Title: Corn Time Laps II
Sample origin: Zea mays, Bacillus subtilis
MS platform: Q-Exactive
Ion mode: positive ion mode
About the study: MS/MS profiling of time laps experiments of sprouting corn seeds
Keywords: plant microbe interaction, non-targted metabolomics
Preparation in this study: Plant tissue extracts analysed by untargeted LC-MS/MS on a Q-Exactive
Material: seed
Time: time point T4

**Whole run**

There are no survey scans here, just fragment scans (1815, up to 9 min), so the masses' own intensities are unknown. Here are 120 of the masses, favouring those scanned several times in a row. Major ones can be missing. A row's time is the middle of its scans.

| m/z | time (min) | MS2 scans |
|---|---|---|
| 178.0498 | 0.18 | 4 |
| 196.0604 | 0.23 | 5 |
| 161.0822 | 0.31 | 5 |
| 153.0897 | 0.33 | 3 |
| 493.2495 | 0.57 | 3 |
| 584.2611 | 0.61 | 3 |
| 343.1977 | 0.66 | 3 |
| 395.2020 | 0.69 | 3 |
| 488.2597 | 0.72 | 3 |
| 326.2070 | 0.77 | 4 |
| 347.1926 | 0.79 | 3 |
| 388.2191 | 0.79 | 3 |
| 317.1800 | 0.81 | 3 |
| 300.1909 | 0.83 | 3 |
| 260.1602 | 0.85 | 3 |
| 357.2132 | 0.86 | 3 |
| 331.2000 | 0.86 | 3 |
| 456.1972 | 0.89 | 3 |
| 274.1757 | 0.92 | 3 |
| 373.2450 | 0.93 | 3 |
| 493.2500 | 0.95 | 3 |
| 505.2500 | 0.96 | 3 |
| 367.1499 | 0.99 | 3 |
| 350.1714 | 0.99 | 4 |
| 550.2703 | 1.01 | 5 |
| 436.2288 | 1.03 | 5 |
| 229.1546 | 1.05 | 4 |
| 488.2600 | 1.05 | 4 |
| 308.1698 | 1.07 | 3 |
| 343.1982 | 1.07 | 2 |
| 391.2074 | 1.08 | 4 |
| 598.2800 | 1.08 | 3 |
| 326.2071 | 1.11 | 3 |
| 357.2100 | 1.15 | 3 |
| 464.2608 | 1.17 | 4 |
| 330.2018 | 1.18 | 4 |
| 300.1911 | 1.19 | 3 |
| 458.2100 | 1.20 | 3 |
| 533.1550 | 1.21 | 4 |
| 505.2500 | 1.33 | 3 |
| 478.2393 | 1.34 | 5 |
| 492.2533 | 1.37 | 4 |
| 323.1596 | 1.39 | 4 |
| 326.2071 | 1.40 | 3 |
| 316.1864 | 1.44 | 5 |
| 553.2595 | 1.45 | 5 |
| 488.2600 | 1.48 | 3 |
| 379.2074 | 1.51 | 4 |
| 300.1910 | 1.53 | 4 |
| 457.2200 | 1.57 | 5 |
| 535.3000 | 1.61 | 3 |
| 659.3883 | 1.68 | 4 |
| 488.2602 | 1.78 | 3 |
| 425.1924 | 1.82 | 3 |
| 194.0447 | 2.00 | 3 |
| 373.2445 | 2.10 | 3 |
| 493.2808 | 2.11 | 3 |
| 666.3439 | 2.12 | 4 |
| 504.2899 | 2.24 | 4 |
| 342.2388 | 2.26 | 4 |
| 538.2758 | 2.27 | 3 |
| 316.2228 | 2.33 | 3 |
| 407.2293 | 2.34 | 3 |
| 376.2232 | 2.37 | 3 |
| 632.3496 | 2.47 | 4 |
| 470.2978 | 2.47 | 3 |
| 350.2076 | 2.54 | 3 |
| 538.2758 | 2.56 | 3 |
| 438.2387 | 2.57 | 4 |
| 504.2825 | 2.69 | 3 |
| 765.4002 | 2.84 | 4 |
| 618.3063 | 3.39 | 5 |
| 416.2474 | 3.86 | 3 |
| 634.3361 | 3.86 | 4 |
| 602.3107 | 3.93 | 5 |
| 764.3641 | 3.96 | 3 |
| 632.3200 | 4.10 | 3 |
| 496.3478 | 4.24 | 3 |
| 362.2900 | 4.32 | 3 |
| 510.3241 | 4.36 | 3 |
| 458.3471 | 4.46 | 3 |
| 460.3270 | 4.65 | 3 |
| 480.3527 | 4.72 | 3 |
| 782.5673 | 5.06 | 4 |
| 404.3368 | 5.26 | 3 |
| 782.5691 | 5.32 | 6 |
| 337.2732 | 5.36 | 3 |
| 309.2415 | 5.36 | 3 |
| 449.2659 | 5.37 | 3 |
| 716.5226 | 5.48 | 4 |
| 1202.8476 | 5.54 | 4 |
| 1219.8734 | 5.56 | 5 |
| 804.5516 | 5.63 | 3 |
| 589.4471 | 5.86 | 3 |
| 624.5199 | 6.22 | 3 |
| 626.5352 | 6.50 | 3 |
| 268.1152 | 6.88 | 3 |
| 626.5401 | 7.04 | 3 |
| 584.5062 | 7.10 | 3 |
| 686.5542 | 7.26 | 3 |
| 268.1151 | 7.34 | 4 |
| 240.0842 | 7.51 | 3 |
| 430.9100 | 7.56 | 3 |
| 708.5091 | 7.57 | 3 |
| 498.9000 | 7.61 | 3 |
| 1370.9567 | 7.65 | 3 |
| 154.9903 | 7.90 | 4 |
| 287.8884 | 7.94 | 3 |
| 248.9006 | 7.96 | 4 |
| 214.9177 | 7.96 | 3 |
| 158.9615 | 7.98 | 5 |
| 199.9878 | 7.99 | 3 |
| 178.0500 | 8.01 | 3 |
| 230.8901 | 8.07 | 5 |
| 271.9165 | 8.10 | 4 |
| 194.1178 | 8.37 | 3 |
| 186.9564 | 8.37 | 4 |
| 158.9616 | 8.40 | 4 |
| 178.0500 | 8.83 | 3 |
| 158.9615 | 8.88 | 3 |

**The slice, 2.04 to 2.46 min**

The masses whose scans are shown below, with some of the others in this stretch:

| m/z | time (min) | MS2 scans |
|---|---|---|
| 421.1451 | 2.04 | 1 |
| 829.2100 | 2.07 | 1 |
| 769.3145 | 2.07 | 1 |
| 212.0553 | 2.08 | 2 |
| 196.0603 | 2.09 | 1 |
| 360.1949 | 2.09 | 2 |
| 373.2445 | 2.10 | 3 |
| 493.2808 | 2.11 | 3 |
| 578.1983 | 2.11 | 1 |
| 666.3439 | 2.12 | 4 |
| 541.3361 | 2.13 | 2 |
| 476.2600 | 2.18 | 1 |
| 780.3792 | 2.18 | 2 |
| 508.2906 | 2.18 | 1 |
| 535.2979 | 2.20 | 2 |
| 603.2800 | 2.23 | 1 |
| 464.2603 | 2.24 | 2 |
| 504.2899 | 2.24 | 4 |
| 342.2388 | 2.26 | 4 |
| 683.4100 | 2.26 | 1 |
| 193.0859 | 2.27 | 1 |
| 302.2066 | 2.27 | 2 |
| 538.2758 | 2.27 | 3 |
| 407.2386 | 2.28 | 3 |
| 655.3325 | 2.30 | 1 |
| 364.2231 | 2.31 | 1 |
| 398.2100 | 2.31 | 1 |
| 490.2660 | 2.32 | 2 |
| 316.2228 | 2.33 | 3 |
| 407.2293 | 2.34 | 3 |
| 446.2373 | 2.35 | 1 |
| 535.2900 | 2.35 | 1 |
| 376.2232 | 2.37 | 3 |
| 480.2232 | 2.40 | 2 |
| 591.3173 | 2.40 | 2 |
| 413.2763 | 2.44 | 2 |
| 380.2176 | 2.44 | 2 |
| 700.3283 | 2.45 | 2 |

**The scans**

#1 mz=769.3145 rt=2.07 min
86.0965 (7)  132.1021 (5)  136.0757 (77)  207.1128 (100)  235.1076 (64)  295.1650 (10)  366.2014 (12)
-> Low-mass fragments fit 136.0757 C8H10NO+, 132.1021 C6H14NO2+, 86.0965 C5H12N+. Formula: undetermined. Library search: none.

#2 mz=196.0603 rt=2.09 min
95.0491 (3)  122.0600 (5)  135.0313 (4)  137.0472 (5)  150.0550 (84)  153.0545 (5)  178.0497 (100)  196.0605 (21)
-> Ion formula C9H10NO4+; adduct and structure open.

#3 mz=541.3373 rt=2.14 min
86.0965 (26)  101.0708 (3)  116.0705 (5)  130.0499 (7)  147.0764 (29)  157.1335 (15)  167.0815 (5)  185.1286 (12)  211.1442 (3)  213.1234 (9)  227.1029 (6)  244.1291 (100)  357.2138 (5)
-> C25H45N6O7+; most likely C25H44N6O7 as [M+H]+. No structure assigned. Class: Polypeptides.

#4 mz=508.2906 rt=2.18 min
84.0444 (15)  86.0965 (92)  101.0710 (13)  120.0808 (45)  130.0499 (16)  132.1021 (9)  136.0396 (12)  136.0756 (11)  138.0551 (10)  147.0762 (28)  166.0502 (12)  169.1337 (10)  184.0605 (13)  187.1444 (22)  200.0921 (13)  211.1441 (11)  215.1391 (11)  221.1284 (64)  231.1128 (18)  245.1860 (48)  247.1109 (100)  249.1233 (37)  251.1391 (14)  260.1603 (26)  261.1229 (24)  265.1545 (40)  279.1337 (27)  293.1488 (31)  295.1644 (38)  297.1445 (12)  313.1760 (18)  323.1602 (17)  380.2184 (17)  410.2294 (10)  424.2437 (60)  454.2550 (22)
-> Low-mass fragments fit 147.0762 C5H11N2O3+, 130.0499 C5H8NO3+, 120.0808 C8H10N+, 86.0965 C5H12N+, 84.0444 C4H6NO+. Formula: undetermined. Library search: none.

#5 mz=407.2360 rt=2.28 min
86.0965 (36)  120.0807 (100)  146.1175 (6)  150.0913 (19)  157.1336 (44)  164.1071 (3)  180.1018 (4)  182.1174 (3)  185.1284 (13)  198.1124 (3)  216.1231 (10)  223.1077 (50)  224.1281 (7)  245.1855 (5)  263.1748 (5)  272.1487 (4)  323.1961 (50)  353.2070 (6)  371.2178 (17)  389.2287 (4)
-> Low-mass fragments fit 157.1336 C8H17N2O+, 150.0913 C9H12NO+, 146.1175 C7H16NO2+, 120.0807 C8H10N+, 86.0965 C5H12N+. Formula: undetermined. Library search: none.

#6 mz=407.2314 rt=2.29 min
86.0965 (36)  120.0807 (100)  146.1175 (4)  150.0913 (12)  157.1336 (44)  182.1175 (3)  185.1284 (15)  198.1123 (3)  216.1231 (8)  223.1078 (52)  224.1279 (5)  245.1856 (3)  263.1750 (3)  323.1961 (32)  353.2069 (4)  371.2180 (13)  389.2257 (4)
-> C20H31N4O5+; most likely C20H30N4O5 as [M+H]+. No structure assigned. Class: Polypeptides.
Structure candidates for C20H30N4O5 [M+H]+, most likely first:
  0.12 CC(C)CC(NC(=O)C(C)N)C(=O)NC(Cc1ccccc1)C(=O)NCC(=O)O (in silico)
  0.88 not listed

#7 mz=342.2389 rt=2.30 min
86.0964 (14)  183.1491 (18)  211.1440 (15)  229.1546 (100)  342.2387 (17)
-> [M+H]+ of diprotin A (C17H31N3O4); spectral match. CCC(C)C(N)C(=O)N1CCCC1C(=O)NC(C(=O)O)C(C)CC No standard was run, so an isomer is possible. Belongs to Organic acids and derivatives / Carboxylic acids and derivatives.

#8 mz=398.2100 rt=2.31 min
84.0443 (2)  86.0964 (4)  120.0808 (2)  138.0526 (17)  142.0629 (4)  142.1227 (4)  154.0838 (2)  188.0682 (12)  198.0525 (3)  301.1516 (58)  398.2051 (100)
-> Low-mass fragments fit 142.1227 C8H16NO+, 86.0964 C5H12N+. Formula: undetermined. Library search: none.

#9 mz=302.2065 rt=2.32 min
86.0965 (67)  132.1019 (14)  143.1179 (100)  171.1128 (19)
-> C14H28N3O4+; most likely C14H27N3O4 as [M+H]+. No structure assigned.
Structure candidates for C14H27N3O4 [M+H]+, most likely first:
  0.17 Gly-Ile-Ile, CCC(C)C(NC(=O)C(NC(=O)CN)C(C)CC)C(=O)O
  0.05 Gly-Leu-Ile, CCC(C)C(NC(=O)C(CC(C)C)NC(=O)CN)C(=O)O
  0.04 Gly-Ile-Leu, CCC(C)C(NC(=O)CN)C(=O)NC(CC(C)C)C(=O)O
  0.74 not listed

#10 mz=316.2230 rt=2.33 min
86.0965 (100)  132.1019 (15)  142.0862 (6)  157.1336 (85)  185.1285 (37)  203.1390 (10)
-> C15H30N3O4+; most likely C15H29N3O4 as [M+H]+. No structure assigned.
Structure candidates for C15H29N3O4 [M+H]+, most likely first:
  0.08 Ala-Ile-Ile, CCC(C)C(NC(=O)C(NC(=O)C(C)N)C(C)CC)C(=O)O
  0.06 Ala-Ile-Leu, CCC(C)C(NC(=O)C(C)N)C(=O)NC(CC(C)C)C(=O)O
  0.05 Ala-Leu-Ile, CCC(C)C(NC(=O)C(CC(C)C)NC(=O)C(C)N)C(=O)O
  0.03 Ala-Leu-Leu, CC(C)CC(NC(=O)C(CC(C)C)NC(=O)C(C)N)C(=O)O
  0.78 not listed

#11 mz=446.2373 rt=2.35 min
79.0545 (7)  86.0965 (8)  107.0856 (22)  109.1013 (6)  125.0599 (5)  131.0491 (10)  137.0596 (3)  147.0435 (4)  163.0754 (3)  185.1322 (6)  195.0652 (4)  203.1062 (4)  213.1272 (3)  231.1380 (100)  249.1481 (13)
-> C21H36NO9+; most likely C21H32O9 as [M+NH4]+. No structure assigned.

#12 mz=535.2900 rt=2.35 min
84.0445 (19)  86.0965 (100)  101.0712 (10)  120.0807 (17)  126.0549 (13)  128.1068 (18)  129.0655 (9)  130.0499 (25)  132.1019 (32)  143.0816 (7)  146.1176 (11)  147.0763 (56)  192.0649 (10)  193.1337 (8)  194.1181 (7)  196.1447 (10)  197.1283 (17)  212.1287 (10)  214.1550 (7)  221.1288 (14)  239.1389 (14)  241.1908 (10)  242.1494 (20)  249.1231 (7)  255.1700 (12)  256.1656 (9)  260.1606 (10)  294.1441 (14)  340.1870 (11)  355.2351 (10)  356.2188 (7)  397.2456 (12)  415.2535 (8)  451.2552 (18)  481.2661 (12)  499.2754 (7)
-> Low-mass fragments fit 147.0763 C5H11N2O3+, 132.1019 C6H14NO2+, 130.0499 C5H8NO3+, 86.0965 C5H12N+, 84.0445 C4H6NO+. Formula: undetermined. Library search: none.

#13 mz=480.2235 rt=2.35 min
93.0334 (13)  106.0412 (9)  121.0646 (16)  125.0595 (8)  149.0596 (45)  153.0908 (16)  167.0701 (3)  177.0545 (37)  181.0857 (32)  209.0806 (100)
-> C24H34NO9+; most likely C24H30O9 as [M+NH4]+. No structure assigned.

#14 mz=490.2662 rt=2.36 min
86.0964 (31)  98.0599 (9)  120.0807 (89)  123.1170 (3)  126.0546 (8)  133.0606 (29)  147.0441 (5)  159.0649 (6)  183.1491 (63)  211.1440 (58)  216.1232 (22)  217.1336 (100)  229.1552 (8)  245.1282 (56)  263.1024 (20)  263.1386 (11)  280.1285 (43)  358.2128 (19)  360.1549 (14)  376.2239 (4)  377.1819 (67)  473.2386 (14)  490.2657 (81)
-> C24H36N5O6+; most likely C24H35N5O6 as [M+H]+. No structure assigned.
Structure candidates for C24H35N5O6 [M+H]+, most likely first:
  0.15 CC(C)CC(N)C(=O)N1CCCC1C(=O)NC(Cc1ccccc1)C(=O)NC(CC(N)=O)C(=O)O (in silico)
  0.06 CCC(C)C(N)C(=O)N1CCCC1C(=O)NC(Cc1ccccc1)C(=O)NC(CC(N)=O)C(=O)O (in silico)
  0.79 not listed

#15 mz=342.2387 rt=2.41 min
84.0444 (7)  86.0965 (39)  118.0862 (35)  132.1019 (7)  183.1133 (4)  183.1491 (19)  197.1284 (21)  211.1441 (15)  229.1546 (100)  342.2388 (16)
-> [M+H]+ of C17H31N3O4. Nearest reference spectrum diprotin A, CCC(C)C(N)C(=O)N1CCCC1C(=O)NC(C(=O)O)C(C)CC; the fit is partial, so an isomer is as likely. Belongs to Organic acids and derivatives / Carboxylic acids and derivatives.

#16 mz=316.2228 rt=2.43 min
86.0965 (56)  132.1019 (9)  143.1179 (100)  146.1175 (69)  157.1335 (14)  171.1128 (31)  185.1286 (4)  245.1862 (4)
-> C15H30N3O4+; most likely C15H29N3O4 as [M+H]+. No structure assigned.

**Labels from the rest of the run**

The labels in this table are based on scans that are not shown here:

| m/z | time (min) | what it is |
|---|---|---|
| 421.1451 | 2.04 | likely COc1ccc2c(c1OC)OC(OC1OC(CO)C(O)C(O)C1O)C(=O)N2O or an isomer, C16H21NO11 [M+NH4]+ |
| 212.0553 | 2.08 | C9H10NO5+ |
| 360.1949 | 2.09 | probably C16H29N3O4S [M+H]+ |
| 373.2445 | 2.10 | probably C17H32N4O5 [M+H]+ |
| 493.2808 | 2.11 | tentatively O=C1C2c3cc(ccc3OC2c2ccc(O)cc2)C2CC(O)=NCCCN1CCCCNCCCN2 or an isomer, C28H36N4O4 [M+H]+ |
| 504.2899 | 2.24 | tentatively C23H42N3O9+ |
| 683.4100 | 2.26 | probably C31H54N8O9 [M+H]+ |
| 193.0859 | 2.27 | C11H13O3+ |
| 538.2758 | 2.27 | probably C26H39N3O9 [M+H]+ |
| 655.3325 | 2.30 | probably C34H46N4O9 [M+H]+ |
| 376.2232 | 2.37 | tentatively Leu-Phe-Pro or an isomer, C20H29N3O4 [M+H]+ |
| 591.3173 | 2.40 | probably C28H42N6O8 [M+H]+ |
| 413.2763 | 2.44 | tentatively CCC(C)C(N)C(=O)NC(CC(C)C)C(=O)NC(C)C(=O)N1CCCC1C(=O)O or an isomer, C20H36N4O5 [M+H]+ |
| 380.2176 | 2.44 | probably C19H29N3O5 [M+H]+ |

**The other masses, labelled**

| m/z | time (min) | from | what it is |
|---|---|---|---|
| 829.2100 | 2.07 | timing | probably [2M+Na]+ of the molecule that gives 421.1451 (C16H21NO11) |
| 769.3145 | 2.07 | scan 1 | unknown |
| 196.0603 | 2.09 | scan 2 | C9H10NO4+ |
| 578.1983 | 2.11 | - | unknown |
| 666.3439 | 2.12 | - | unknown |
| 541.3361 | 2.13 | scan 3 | probably C25H44N6O7 [M+H]+ |
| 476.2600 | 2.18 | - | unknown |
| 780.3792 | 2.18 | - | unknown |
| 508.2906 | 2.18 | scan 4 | unknown |
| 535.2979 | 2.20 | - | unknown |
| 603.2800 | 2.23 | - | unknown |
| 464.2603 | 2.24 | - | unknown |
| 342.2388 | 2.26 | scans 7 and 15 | putatively diprotin A or an isomer, C17H31N3O4 [M+H]+ |
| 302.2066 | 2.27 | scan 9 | probably C14H27N3O4 [M+H]+ |
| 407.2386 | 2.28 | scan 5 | unknown |
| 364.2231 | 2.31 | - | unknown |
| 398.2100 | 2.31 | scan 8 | unknown |
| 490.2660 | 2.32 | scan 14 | probably C24H35N5O6 [M+H]+ |
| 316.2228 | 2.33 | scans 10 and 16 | probably C15H29N3O4 [M+H]+ |
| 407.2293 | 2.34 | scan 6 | probably C20H30N4O5 [M+H]+ |
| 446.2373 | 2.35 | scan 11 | probably C21H32O9 [M+NH4]+ |
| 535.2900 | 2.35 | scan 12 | unknown |
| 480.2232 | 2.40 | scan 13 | probably C24H30O9 [M+NH4]+ |
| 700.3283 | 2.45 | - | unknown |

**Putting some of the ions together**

- At 2.04 min, 2 masses probably come from one molecule, likely COc1ccc2c(c1OC)OC(OC1OC(CO)C(O)C(O)C1O)C(=O)N2O or an isomer (C16H21NO11): 421.1451 [M+NH4]+ and 829.2100 [2M+Na]+.